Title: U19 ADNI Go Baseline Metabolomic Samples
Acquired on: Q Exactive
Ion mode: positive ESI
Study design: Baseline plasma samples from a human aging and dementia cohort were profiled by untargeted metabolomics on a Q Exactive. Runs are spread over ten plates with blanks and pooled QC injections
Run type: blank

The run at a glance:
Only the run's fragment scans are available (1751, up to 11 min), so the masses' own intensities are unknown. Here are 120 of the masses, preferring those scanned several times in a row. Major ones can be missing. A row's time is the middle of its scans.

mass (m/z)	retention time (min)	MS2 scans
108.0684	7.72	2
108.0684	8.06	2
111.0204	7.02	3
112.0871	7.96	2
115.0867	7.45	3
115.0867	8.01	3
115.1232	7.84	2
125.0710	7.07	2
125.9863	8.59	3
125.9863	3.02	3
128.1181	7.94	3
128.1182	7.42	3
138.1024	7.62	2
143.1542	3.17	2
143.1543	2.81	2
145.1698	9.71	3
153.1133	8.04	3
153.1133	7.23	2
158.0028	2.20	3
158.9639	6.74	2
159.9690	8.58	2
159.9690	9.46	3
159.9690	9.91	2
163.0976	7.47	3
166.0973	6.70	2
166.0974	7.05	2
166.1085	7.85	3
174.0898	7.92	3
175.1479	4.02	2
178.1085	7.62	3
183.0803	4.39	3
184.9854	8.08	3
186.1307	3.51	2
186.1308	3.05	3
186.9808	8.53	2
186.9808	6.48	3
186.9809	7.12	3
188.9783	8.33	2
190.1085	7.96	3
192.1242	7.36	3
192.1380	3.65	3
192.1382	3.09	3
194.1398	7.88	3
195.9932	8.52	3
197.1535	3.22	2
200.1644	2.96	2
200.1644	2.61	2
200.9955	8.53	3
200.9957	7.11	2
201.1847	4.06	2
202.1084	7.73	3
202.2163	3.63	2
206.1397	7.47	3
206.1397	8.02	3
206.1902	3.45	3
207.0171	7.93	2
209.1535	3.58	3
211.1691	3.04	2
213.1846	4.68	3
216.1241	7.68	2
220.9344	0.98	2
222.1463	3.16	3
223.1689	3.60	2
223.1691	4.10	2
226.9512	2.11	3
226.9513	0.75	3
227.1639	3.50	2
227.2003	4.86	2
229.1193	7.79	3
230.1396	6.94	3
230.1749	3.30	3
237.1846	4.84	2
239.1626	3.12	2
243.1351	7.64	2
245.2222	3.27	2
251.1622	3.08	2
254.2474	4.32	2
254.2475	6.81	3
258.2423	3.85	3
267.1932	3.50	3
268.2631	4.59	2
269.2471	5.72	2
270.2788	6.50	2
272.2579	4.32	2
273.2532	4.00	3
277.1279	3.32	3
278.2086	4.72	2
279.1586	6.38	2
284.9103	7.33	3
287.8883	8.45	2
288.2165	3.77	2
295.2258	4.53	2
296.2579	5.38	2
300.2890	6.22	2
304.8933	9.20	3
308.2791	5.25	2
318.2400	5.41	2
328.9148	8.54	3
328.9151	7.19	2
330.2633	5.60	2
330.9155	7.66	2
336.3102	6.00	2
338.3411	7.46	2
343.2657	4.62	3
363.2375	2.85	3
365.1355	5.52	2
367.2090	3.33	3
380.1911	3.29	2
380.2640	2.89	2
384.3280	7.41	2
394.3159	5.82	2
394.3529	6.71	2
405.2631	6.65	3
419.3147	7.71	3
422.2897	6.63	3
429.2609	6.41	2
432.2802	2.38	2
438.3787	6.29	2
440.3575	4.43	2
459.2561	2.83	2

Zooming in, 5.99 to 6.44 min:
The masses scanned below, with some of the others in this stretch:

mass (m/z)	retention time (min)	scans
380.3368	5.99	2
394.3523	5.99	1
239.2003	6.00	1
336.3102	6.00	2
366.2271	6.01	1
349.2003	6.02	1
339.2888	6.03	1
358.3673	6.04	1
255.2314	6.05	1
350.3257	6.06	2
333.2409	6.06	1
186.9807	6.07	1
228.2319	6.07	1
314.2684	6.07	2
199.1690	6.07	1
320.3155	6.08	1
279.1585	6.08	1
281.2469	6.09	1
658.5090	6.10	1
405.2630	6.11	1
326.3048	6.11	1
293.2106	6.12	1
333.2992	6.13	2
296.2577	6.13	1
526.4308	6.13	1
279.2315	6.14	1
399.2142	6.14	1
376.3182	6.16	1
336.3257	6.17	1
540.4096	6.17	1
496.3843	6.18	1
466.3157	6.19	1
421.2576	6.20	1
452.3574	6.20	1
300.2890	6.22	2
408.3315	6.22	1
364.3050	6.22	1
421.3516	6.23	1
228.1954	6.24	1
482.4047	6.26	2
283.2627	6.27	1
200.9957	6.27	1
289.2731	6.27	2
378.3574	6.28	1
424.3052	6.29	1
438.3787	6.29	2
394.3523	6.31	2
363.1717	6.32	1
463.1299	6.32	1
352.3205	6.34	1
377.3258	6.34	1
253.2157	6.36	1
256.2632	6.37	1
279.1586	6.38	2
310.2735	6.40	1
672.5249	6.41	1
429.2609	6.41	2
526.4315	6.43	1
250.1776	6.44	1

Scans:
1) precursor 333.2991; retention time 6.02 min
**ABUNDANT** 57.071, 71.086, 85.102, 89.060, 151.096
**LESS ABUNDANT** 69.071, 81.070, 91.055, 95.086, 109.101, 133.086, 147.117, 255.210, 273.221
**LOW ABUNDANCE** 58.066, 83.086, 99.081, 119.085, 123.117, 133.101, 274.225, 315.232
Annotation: Tentatively 2-[2-(2-tridecoxyethoxy)ethoxy]ethanol, CCCCCCCCCCCCCOCCOCCOCCO or a related isomer (C19H40O4, [M+H]+). Confidence 0.51.
Fragment ions: 57.071: C4H9+; 69.071: C5H9+; 71.086: C5H11+; 81.070: C6H9+; 83.086: C6H11+; 85.102: C6H13+; 91.055: C7H7+; 95.086: C7H11+; 99.081: C6H11O+; 109.101: C8H13+; 119.085: C9H11+; 123.117: C9H15+; 133.101: C10H13+; 147.117: C11H15+; 151.096: C6H15O4+
Candidates for C19H40O4 [M+H]+, with the chance of each: 2-[2-(2-tridecoxyethoxy)ethoxy]ethanol, CCCCCCCCCCCCCOCCOCCOCCO (0.37); other (0.63)

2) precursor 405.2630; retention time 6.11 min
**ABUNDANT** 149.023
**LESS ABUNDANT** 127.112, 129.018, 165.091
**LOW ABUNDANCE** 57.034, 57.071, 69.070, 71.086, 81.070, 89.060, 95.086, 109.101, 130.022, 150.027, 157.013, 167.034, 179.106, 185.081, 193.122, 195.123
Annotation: The ion is C24H37O5+. Confidence 0.93.
Fragment ions: 57.034: C3H5O+; 57.071: C4H9+; 69.070: C5H9+; 71.086: C5H11+; 81.070: C6H9+; 95.086: C7H11+; 109.101: C8H13+; 127.112: C8H15O+; 129.018: C5H5O4+; 149.023: C8H5O3+; 157.013: C6H5O5+; 165.091: C10H13O2+; 167.034: C8H7O4+; 179.106: C11H15O2+; 185.081: C9H13O4+; 193.122: C12H17O2+; 195.123: C8H19O5+

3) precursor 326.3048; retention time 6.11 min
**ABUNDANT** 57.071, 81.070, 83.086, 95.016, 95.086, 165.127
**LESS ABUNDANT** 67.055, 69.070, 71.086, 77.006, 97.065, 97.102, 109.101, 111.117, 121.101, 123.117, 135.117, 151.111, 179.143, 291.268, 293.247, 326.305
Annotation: The ion is C20H40NO2+. Confidence 1.00.
Fragment ions: 57.071: C4H9+; 67.055: C5H7+; 69.070: C5H9+; 71.086: C5H11+; 81.070: C6H9+; 83.086: C6H11+; 95.086: C7H11+; 97.065: C6H9O+; 97.102: C7H13+; 109.101: C8H13+; 111.117: C8H15+; 121.101: C9H13+; 123.117: C9H15+; 135.117: C10H15+; 151.111: C10H15O+; 165.127: C11H17O+; 179.143: C12H19O+; 326.305: C20H40NO2+ precursor

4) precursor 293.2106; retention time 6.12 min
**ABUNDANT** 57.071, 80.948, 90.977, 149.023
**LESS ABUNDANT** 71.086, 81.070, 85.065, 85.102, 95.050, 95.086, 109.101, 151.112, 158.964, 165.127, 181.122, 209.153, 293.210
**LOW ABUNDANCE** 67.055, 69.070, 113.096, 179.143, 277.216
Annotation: Tentative composition C18H29O3+. Confidence 0.83.
Fragment ions: 57.071: C4H9+; 67.055: C5H7+; 69.070: C5H9+; 71.086: C5H11+; 81.070: C6H9+; 85.065: C5H9O+; 85.102: C6H13+; 95.050: C6H7O+; 95.086: C7H11+; 109.101: C8H13+; 113.096: C7H13O+; 151.112: C10H15O+; 165.127: C11H17O+; 179.143: C12H19O+; 181.122: C11H17O2+; 209.153: C13H21O2+ (loss of C5H8O); 293.210: C18H29O3+ precursor

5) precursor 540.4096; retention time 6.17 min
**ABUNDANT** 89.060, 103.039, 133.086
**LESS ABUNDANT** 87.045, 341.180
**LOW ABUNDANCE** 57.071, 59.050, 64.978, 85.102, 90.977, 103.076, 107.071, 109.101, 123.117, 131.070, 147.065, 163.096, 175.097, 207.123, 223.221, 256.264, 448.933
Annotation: Likely formula C27H54O9 ([M+NH4]+, ion C27H58NO9+). Confidence 0.94.
Fragment ions: 57.071: C4H9+; 59.050: C3H7O+; 85.102: C6H13+; 87.045: C4H7O2+; 89.060: C4H9O2+; 103.039: C4H7O3+; 103.076: C5H11O2+; 107.071: C4H11O3+; 109.101: C8H13+; 123.117: C9H15+; 131.070: C6H11O3+; 133.086: C6H13O3+; 147.065: C6H11O4+; 163.096: C7H15O4+; 175.097: C8H15O4+; 207.123: C9H19O5+; 256.264: C16H34NO+; 341.180: C14H29O9+
Candidates for C27H54O9 [M+NH4]+, with the chance of each: CCCCCCCCCCCCCOCCOCCOCCOCCOCCOCCOCC(=O)O (0.13); other (0.87)

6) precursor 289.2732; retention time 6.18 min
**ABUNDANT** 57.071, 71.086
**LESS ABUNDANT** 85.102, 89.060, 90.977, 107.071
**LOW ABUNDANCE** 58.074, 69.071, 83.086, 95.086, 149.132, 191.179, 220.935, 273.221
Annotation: Likely formula C17H36O3 ([M+H]+, ion C17H37O3+). Confidence 0.97.
Fragment ions: 57.071: C4H9+; 69.071: C5H9+; 71.086: C5H11+; 83.086: C6H11+; 85.102: C6H13+; 95.086: C7H11+; 107.071: C4H11O3+; 149.132: C11H17+; 191.179: C14H23+
Candidates for C17H36O3 [M+H]+, with the chance of each: 2-(2-tridecoxyethoxy)ethanol, CCCCCCCCCCCCCOCCOCCO (0.27); other (0.73)

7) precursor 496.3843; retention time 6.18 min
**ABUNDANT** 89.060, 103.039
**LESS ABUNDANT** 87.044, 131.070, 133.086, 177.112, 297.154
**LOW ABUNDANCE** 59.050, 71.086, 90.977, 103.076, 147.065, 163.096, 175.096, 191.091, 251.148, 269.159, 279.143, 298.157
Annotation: Tentatively CCCCCCCCCCCCCOCCOCCOCCOCCOCCOCC(=O)O or a related isomer (C25H50O8, [M+NH4]+). Confidence 0.57. Class: Carboxylic acids and derivatives.
Fragment ions: 59.050: C3H7O+; 71.086: C5H11+; 87.044: C4H7O2+; 89.060: C4H9O2+; 103.039: C4H7O3+; 103.076: C5H11O2+; 131.070: C6H11O3+; 133.086: C6H13O3+; 147.065: C6H11O4+; 163.096: C7H15O4+; 175.096: C8H15O4+; 177.112: C8H17O4+; 191.091: C8H15O5+; 251.148: C11H23O6+; 269.159: C11H25O7+; 297.154: C12H25O8+

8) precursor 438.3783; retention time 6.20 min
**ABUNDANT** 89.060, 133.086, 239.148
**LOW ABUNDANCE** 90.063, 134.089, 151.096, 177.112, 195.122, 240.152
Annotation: Likely formula C23H48O6 ([M+NH4]+, ion C23H52NO6+). Confidence 0.90.
Fragment ions: 151.096: C6H15O4+; 195.122: C8H19O5+; 239.148: C10H23O6+
Candidates for C23H48O6 [M+NH4]+, with the chance of each: 2-[2-[2-[2-(2-tridecoxyethoxy)ethoxy]ethoxy]ethoxy]ethanol, CCCCCCCCCCCCCOCCOCCOCCOCCOCCO (0.13); CCCCCCCCCCCC(C)OCCOCCOCCOCCOCCO (in silico) (0.08); CCCCCCCC(CCCCC)OCCOCCOCCOCCOCCO (0.03); other (0.76)

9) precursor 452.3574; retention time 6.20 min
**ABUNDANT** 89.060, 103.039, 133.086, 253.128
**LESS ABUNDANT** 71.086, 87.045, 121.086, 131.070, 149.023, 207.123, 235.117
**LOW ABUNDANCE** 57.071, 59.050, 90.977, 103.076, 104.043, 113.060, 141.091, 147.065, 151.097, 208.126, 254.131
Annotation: Likely formula C23H46O7 ([M+NH4]+, ion C23H50NO7+). Confidence 0.95.
Fragment ions: 57.071: C4H9+; 59.050: C3H7O+; 71.086: C5H11+; 87.045: C4H7O2+; 89.060: C4H9O2+; 103.039: C4H7O3+; 103.076: C5H11O2+; 113.060: C6H9O2+; 121.086: C5H13O3+; 131.070: C6H11O3+; 133.086: C6H13O3+; 141.091: C8H13O2+; 147.065: C6H11O4+; 151.097: C6H15O4+; 207.123: C9H19O5+; 235.117: C10H19O6+; 253.128: C10H21O7+

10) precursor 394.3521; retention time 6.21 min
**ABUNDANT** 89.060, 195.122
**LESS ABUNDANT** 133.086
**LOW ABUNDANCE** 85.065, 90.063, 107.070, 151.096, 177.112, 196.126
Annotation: Likely formula C21H44O5 ([M+NH4]+, ion C21H48NO5+). Confidence 0.98.
Fragment ions: 85.065: C5H9O+; 107.070: C4H11O3+; 151.096: C6H15O4+; 195.122: C8H19O5+
Candidates for C21H44O5 [M+NH4]+, with the chance of each: 2-[2-[2-(2-tridecoxyethoxy)ethoxy]ethoxy]ethanol, CCCCCCCCCCCCCOCCOCCOCCOCCO (0.13); 2-[2-[2-(2-tridecan-7-yloxyethoxy)ethoxy]ethoxy]ethanol, CCCCCCC(CCCCCC)OCCOCCOCCOCCO (0.06); CCCCCCCCCCCC(C)OCCOCCOCCOCCO (in silico) (0.04); other (0.77)

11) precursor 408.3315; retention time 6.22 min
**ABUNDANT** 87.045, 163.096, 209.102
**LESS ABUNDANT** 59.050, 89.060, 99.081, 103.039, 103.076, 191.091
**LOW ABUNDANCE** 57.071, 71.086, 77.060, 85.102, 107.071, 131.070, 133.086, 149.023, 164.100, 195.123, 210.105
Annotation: Likely formula C21H42O6 ([M+NH4]+, ion C21H46NO6+). Confidence 0.95.
Fragment ions: 57.071: C4H9+; 59.050: C3H7O+; 71.086: C5H11+; 77.060: C3H9O2+; 85.102: C6H13+; 87.045: C4H7O2+; 99.081: C6H11O+; 103.039: C4H7O3+; 103.076: C5H11O2+; 107.071: C4H11O3+; 131.070: C6H11O3+; 163.096: C7H15O4+; 191.091: C8H15O5+; 195.123: C8H19O5+; 209.102: C8H17O6+

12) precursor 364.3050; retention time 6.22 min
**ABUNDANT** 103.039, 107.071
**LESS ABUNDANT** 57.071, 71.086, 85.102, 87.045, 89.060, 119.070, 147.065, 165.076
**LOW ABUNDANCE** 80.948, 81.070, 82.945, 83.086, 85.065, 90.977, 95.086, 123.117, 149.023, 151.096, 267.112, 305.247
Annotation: Likely formula C19H38O5 ([M+NH4]+, ion C19H42NO5+). Confidence 0.92.
Fragment ions: 57.071: C4H9+; 71.086: C5H11+; 81.070: C6H9+; 83.086: C6H11+; 85.065: C5H9O+; 85.102: C6H13+; 87.045: C4H7O2+; 95.086: C7H11+; 103.039: C4H7O3+; 107.071: C4H11O3+; 119.070: C5H11O3+; 123.117: C9H15+; 147.065: C6H11O4+; 151.096: C6H15O4+; 165.076: C6H13O5+
Candidates for C19H38O5 [M+NH4]+, with the chance of each: 2-[2-(2-tridecoxyethoxy)ethoxy]acetic acid, CCCCCCCCCCCCCOCCOCCOCC(=O)O (0.36); other (0.64)

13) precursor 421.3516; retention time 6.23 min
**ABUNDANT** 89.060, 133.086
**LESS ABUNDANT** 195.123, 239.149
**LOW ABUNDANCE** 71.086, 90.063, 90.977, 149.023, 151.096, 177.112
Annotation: Appears at about the same time as scan 8, and together they fit one molecule, C23H48O6, as [M+NH4]+ there and [M+H]+ here. The ion is then C23H49O6+.
Fragment ions: 71.086: C5H11+; 151.096: C6H15O4+; 195.123: C8H19O5+; 239.149: C10H23O6+
Candidates for C23H48O6 [M+H]+, with the chance of each: 2-[2-[2-[2-(2-tridecoxyethoxy)ethoxy]ethoxy]ethoxy]ethanol, CCCCCCCCCCCCCOCCOCCOCCOCCOCCO (0.16); CCCCCCCCCCCC(C)OCCOCCOCCOCCOCCO (in silico) (0.08); other (0.76)

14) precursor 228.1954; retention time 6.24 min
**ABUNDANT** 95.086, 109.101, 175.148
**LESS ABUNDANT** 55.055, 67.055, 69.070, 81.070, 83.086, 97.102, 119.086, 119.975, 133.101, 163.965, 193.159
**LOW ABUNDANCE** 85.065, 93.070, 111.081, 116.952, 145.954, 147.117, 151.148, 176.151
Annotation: The ion is C13H26NO2+. Confidence 1.00.
Fragment ions: 55.055: C4H7+; 67.055: C5H7+; 69.070: C5H9+; 81.070: C6H9+; 83.086: C6H11+; 85.065: C5H9O+; 93.070: C7H9+; 95.086: C7H11+; 97.102: C7H13+; 109.101: C8H13+; 111.081: C7H11O+; 119.086: C9H11+; 133.101: C10H13+; 147.117: C11H15+; 151.148: C11H19+ (loss of C2H7NO2); 175.148: C13H19+ (loss of 2 H2O + NH3); 193.159: C13H21O+ (loss of H2O + NH3)

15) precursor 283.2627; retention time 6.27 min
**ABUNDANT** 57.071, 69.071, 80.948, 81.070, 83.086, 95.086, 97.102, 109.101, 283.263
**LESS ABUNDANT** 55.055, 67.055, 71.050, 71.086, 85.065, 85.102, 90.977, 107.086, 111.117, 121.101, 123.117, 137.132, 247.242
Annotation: The ion is C18H35O2+. Confidence 1.00.
Fragment ions: 55.055: C4H7+; 57.071: C4H9+; 67.055: C5H7+; 69.071: C5H9+; 71.050: C4H7O+; 71.086: C5H11+; 81.070: C6H9+; 83.086: C6H11+; 85.065: C5H9O+; 85.102: C6H13+; 95.086: C7H11+; 97.102: C7H13+; 107.086: C8H11+; 109.101: C8H13+; 111.117: C8H15+; 121.101: C9H13+; 123.117: C9H15+; 137.132: C10H17+; 247.242: C18H31+ (loss of 2 H2O); 283.263: C18H35O2+ precursor

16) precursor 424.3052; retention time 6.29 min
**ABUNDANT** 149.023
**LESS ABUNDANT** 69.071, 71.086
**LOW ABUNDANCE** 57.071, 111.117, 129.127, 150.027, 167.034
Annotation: Likely formula C24H38O5 ([M+NH4]+, ion C24H42NO5+). Confidence 0.99.
Fragment ions: 57.071: C4H9+; 69.071: C5H9+; 71.086: C5H11+; 111.117: C8H15+; 129.127: C8H17O+; 149.023: C8H5O3+; 167.034: C8H7O4+

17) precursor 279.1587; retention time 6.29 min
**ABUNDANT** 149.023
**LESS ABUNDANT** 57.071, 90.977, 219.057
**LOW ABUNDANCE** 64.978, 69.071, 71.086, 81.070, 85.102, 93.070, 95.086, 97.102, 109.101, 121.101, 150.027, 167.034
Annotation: Likely formula C16H22O4 ([M+H]+, ion C16H23O4+). Confidence 1.00.
Fragment ions: 57.071: C4H9+; 69.071: C5H9+; 71.086: C5H11+; 81.070: C6H9+; 85.102: C6H13+; 93.070: C7H9+; 95.086: C7H11+; 97.102: C7H13+; 109.101: C8H13+; 121.101: C9H13+; 149.023: C8H5O3+; 167.034: C8H7O4+
Candidates for C16H22O4 [M+H]+, with the chance of each: Dibutyl phthalate, CCCCOC(=O)c1ccccc1C(=O)OCCCC (0.27); MEHP, CCCCC(CC)COC(=O)c1ccccc1C(=O)O (0.13); Diisobutyl phthalate, CC(C)COC(=O)c1ccccc1C(=O)OCC(C)C (0.09); Octyl hydrogen phthalate, CCCCCCCCOC(=O)c1ccccc1C(=O)O (0.07); other (0.44)

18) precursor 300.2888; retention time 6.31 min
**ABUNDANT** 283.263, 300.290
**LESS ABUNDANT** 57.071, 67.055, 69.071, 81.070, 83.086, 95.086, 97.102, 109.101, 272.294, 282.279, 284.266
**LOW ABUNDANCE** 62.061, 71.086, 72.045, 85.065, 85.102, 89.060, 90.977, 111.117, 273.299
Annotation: The ion is C18H38NO2+. Confidence 1.00.
Fragment ions: 57.071: C4H9+; 67.055: C5H7+; 69.071: C5H9+; 71.086: C5H11+; 81.070: C6H9+; 83.086: C6H11+; 85.065: C5H9O+; 85.102: C6H13+; 95.086: C7H11+; 97.102: C7H13+; 109.101: C8H13+; 111.117: C8H15+; 282.279: C18H36NO+ (loss of H2O); 283.263: C18H35O2+ (loss of NH3); 300.290: C18H38NO2+ precursor

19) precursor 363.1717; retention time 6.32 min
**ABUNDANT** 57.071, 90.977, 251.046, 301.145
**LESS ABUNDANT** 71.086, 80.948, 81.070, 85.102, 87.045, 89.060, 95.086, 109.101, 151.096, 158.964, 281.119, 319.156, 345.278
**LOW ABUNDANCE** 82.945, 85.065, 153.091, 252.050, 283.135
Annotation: [M+H]+ of C20H27O4P: 2-Ethylhexyl diphenyl phosphate, CCCCC(CC)COP(=O)(Oc1ccccc1)Oc1ccccc1, or an isomer much like it.

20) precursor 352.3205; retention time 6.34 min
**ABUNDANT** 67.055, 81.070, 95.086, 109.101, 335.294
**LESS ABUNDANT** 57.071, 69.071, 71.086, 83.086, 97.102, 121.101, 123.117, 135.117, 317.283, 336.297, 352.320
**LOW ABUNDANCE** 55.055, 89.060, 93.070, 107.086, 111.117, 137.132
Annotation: Likely formula C22H38O2 ([M+NH4]+, ion C22H42NO2+). Confidence 0.91.
Fragment ions: 55.055: C4H7+; 57.071: C4H9+; 67.055: C5H7+; 69.071: C5H9+; 71.086: C5H11+; 81.070: C6H9+; 83.086: C6H11+; 93.070: C7H9+; 95.086: C7H11+; 97.102: C7H13+; 107.086: C8H11+; 109.101: C8H13+; 111.117: C8H15+; 121.101: C9H13+; 123.117: C9H15+; 135.117: C10H15+; 137.132: C10H17+; 352.320: C22H42NO2+ precursor

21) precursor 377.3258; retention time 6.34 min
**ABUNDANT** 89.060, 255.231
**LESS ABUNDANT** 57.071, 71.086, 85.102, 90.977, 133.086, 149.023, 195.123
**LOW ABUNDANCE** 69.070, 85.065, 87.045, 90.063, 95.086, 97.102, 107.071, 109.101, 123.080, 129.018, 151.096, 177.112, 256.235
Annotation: Comes out with scan 10, and together they fit one molecule, C21H44O5, as [M+NH4]+ there and [M+H]+ here. So this ion is probably C21H45O5+.
Fragment ions: 57.071: C4H9+; 69.070: C5H9+; 71.086: C5H11+; 85.065: C5H9O+; 85.102: C6H13+; 87.045: C4H7O2+; 95.086: C7H11+; 97.102: C7H13+; 107.071: C4H11O3+; 109.101: C8H13+; 123.080: C8H11O+; 151.096: C6H15O4+; 195.123: C8H19O5+
Candidates for C21H44O5 [M+H]+, with the chance of each: 2-[2-[2-(2-tridecoxyethoxy)ethoxy]ethoxy]ethanol, CCCCCCCCCCCCCOCCOCCOCCOCCO (0.32); other (0.68)

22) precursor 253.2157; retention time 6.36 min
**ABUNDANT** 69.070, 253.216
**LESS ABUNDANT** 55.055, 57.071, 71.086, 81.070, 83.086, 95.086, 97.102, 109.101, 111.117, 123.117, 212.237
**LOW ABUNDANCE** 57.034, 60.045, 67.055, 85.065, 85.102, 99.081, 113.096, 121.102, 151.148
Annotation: The ion is C16H29O2+. Confidence 1.00.
Fragment ions: 55.055: C4H7+; 57.034: C3H5O+; 57.071: C4H9+; 67.055: C5H7+; 69.070: C5H9+; 71.086: C5H11+; 81.070: C6H9+; 83.086: C6H11+; 85.065: C5H9O+; 85.102: C6H13+; 95.086: C7H11+; 97.102: C7H13+; 99.081: C6H11O+; 109.101: C8H13+; 111.117: C8H15+; 113.096: C7H13O+; 121.102: C9H13+; 123.117: C9H15+; 151.148: C11H19+; 253.216: C16H29O2+ precursor

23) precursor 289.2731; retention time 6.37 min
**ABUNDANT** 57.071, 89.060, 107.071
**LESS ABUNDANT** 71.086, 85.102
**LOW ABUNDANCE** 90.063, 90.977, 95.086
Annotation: Likely formula C17H36O3 ([M+H]+, ion C17H37O3+). Confidence 0.98.
Fragment ions: 57.071: C4H9+; 71.086: C5H11+; 85.102: C6H13+; 95.086: C7H11+; 107.071: C4H11O3+
Candidates for C17H36O3 [M+H]+, with the chance of each: 2-(2-tridecoxyethoxy)ethanol, CCCCCCCCCCCCCOCCOCCO (0.27); other (0.73)

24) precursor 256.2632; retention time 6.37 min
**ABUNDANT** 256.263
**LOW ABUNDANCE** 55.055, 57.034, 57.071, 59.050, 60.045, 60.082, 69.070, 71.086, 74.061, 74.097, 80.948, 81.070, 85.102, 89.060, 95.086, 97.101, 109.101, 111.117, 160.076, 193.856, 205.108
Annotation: The ion is C16H34NO+. Confidence 0.93.
Fragment ions: 55.055: C4H7+; 57.034: C3H5O+; 57.071: C4H9+; 59.050: C3H7O+; 60.045: C2H6NO+; 60.082: C3H10N+; 69.070: C5H9+; 71.086: C5H11+; 74.061: C3H8NO+; 74.097: C4H12N+; 81.070: C6H9+; 85.102: C6H13+; 95.086: C7H11+; 97.101: C7H13+; 109.101: C8H13+; 111.117: C8H15+; 256.263: C16H34NO+ precursor

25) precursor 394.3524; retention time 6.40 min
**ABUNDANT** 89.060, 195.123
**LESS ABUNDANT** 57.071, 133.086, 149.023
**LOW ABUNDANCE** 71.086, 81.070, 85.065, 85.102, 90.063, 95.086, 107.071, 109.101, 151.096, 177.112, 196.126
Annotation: Likely formula C21H44O5 ([M+NH4]+, ion C21H48NO5+). Confidence 0.95. Class: Organooxygen compounds.
Fragment ions: 57.071: C4H9+; 71.086: C5H11+; 81.070: C6H9+; 85.065: C5H9O+; 85.102: C6H13+; 95.086: C7H11+; 107.071: C4H11O3+; 109.101: C8H13+; 151.096: C6H15O4+; 195.123: C8H19O5+
Candidates for C21H44O5 [M+NH4]+, with the chance of each: 2-[2-[2-(2-tridecoxyethoxy)ethoxy]ethoxy]ethanol, CCCCCCCCCCCCCOCCOCCOCCOCCO (0.13); 2-[2-[2-(2-tridecan-7-yloxyethoxy)ethoxy]ethoxy]ethanol, CCCCCCC(CCCCCC)OCCOCCOCCOCCO (0.06); CCCCCCCCCCCC(C)OCCOCCOCCOCCO (in silico) (0.04); other (0.77)

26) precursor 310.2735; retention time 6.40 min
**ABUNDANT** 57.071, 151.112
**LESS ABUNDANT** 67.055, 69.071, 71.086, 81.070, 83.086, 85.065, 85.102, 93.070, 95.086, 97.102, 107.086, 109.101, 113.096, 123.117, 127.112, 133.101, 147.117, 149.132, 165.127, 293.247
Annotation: The ion is C19H36NO2+. Confidence 1.00.
Fragment ions: 57.071: C4H9+; 67.055: C5H7+; 69.071: C5H9+; 71.086: C5H11+; 81.070: C6H9+; 83.086: C6H11+; 85.065: C5H9O+; 85.102: C6H13+; 93.070: C7H9+; 95.086: C7H11+; 97.102: C7H13+; 107.086: C8H11+; 109.101: C8H13+; 113.096: C7H13O+; 123.117: C9H15+; 127.112: C8H15O+; 133.101: C10H13+; 147.117: C11H15+; 149.132: C11H17+; 151.112: C10H15O+; 165.127: C11H17O+

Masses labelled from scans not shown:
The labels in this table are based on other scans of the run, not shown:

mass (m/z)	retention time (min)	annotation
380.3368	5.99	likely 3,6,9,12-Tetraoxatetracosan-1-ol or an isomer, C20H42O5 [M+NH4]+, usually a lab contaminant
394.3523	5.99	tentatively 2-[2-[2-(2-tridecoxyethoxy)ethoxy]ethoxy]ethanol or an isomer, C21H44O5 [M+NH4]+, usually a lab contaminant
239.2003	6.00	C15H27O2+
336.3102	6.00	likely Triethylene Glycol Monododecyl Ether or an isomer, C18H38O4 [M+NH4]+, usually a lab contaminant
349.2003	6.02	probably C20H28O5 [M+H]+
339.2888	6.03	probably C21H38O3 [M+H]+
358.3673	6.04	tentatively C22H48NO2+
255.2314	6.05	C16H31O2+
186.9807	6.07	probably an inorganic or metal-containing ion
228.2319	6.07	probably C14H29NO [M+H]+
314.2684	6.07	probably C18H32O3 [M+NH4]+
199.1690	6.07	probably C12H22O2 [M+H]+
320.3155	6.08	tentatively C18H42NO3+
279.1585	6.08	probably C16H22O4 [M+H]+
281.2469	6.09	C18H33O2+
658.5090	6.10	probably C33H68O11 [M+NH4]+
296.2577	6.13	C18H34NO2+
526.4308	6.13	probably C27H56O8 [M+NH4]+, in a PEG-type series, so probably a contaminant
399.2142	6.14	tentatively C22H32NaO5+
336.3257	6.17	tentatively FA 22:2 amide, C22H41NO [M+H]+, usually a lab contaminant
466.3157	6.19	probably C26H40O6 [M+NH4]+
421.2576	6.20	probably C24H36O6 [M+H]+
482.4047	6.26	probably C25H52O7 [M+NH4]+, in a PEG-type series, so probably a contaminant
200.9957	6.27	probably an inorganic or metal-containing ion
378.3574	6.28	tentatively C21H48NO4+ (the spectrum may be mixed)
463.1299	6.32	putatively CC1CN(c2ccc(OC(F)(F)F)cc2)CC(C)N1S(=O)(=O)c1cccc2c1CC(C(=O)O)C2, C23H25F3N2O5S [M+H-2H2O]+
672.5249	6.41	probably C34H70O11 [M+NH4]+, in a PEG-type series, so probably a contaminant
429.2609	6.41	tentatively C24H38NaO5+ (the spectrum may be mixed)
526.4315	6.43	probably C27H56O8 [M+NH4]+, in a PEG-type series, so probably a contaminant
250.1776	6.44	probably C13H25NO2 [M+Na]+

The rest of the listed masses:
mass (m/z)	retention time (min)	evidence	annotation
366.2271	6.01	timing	probably [M+NH4]+ of the molecule that gives 349.2003 (C20H28O5)
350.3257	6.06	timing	probably [M+NH4]+ of the molecule that gives 333.2992 (tentatively 2-[2-(2-tridecoxyethoxy)ethoxy]ethanol or an isomer), usually a lab contaminant
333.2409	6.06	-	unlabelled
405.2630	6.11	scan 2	C24H37O5+
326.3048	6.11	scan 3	C20H40NO2+
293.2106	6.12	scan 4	tentatively C18H29O3+
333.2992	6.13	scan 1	tentatively 2-[2-(2-tridecoxyethoxy)ethoxy]ethanol or an isomer, C19H40O4 [M+H]+, usually a lab contaminant
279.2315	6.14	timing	probably [M+H-H2O]+ of the molecule that gives 314.2684 (C18H32O3)
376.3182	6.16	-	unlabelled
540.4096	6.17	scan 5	probably C27H54O9 [M+NH4]+, in a PEG-type series, so probably a contaminant
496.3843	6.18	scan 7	tentatively CCCCCCCCCCCCCOCCOCCOCCOCCOCCOCC(=O)O or an isomer, C25H50O8 [M+NH4]+, usually a lab contaminant
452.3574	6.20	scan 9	probably C23H46O7 [M+NH4]+, in a PEG-type series, so probably a contaminant
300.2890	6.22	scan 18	C18H38NO2+
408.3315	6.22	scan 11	probably C21H42O6 [M+NH4]+, in a PEG-type series, so probably a contaminant
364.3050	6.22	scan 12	probably C19H38O5 [M+NH4]+, in a PEG-type series, so probably a contaminant
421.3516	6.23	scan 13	probably C23H48O6 [M+H]+
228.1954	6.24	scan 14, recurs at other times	C13H26NO2+ (perhaps background, or a peak's tail)
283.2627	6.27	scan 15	C18H35O2+
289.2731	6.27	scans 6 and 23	probably C17H36O3 [M+H]+
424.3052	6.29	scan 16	probably C24H38O5 [M+NH4]+
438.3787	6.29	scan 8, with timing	probably [M+NH4]+ of the molecule that gives 421.3516 (C23H48O6)
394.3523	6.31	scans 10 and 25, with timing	probably [M+NH4]+ of the molecule that gives 377.3258 (C21H44O5)
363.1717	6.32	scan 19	likely 2-Ethylhexyl diphenyl phosphate or an isomer, C20H27O4P [M+H]+, usually a lab contaminant
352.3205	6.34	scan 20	probably C22H38O2 [M+NH4]+
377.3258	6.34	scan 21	probably C21H44O5 [M+H]+
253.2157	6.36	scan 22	C16H29O2+
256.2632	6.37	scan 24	C16H34NO+
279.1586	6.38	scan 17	probably C16H22O4 [M+H]+
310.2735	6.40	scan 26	C19H36NO2+

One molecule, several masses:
- At 6.02 min, 2 masses probably come from one molecule, C20H28O5: 349.2003 [M+H]+ and 366.2271 [M+NH4]+.
- At 6.07 min, 2 masses probably come from one molecule, C18H32O3: 314.2684 [M+NH4]+ and 279.2315 [M+H-H2O]+.
- At 6.13 min, 2 masses probably come from one molecule, tentatively 2-[2-(2-tridecoxyethoxy)ethoxy]ethanol or an isomer (C19H40O4), usually a lab contaminant: 333.2992 [M+H]+ and 350.3257 [M+NH4]+.
- At 6.23 min, 2 masses probably come from one molecule, C23H48O6: 421.3516 [M+H]+ and 438.3787 [M+NH4]+.
- At 6.34 min, 2 masses probably come from one molecule, C21H44O5: 377.3258 [M+H]+ and 394.3523 [M+NH4]+.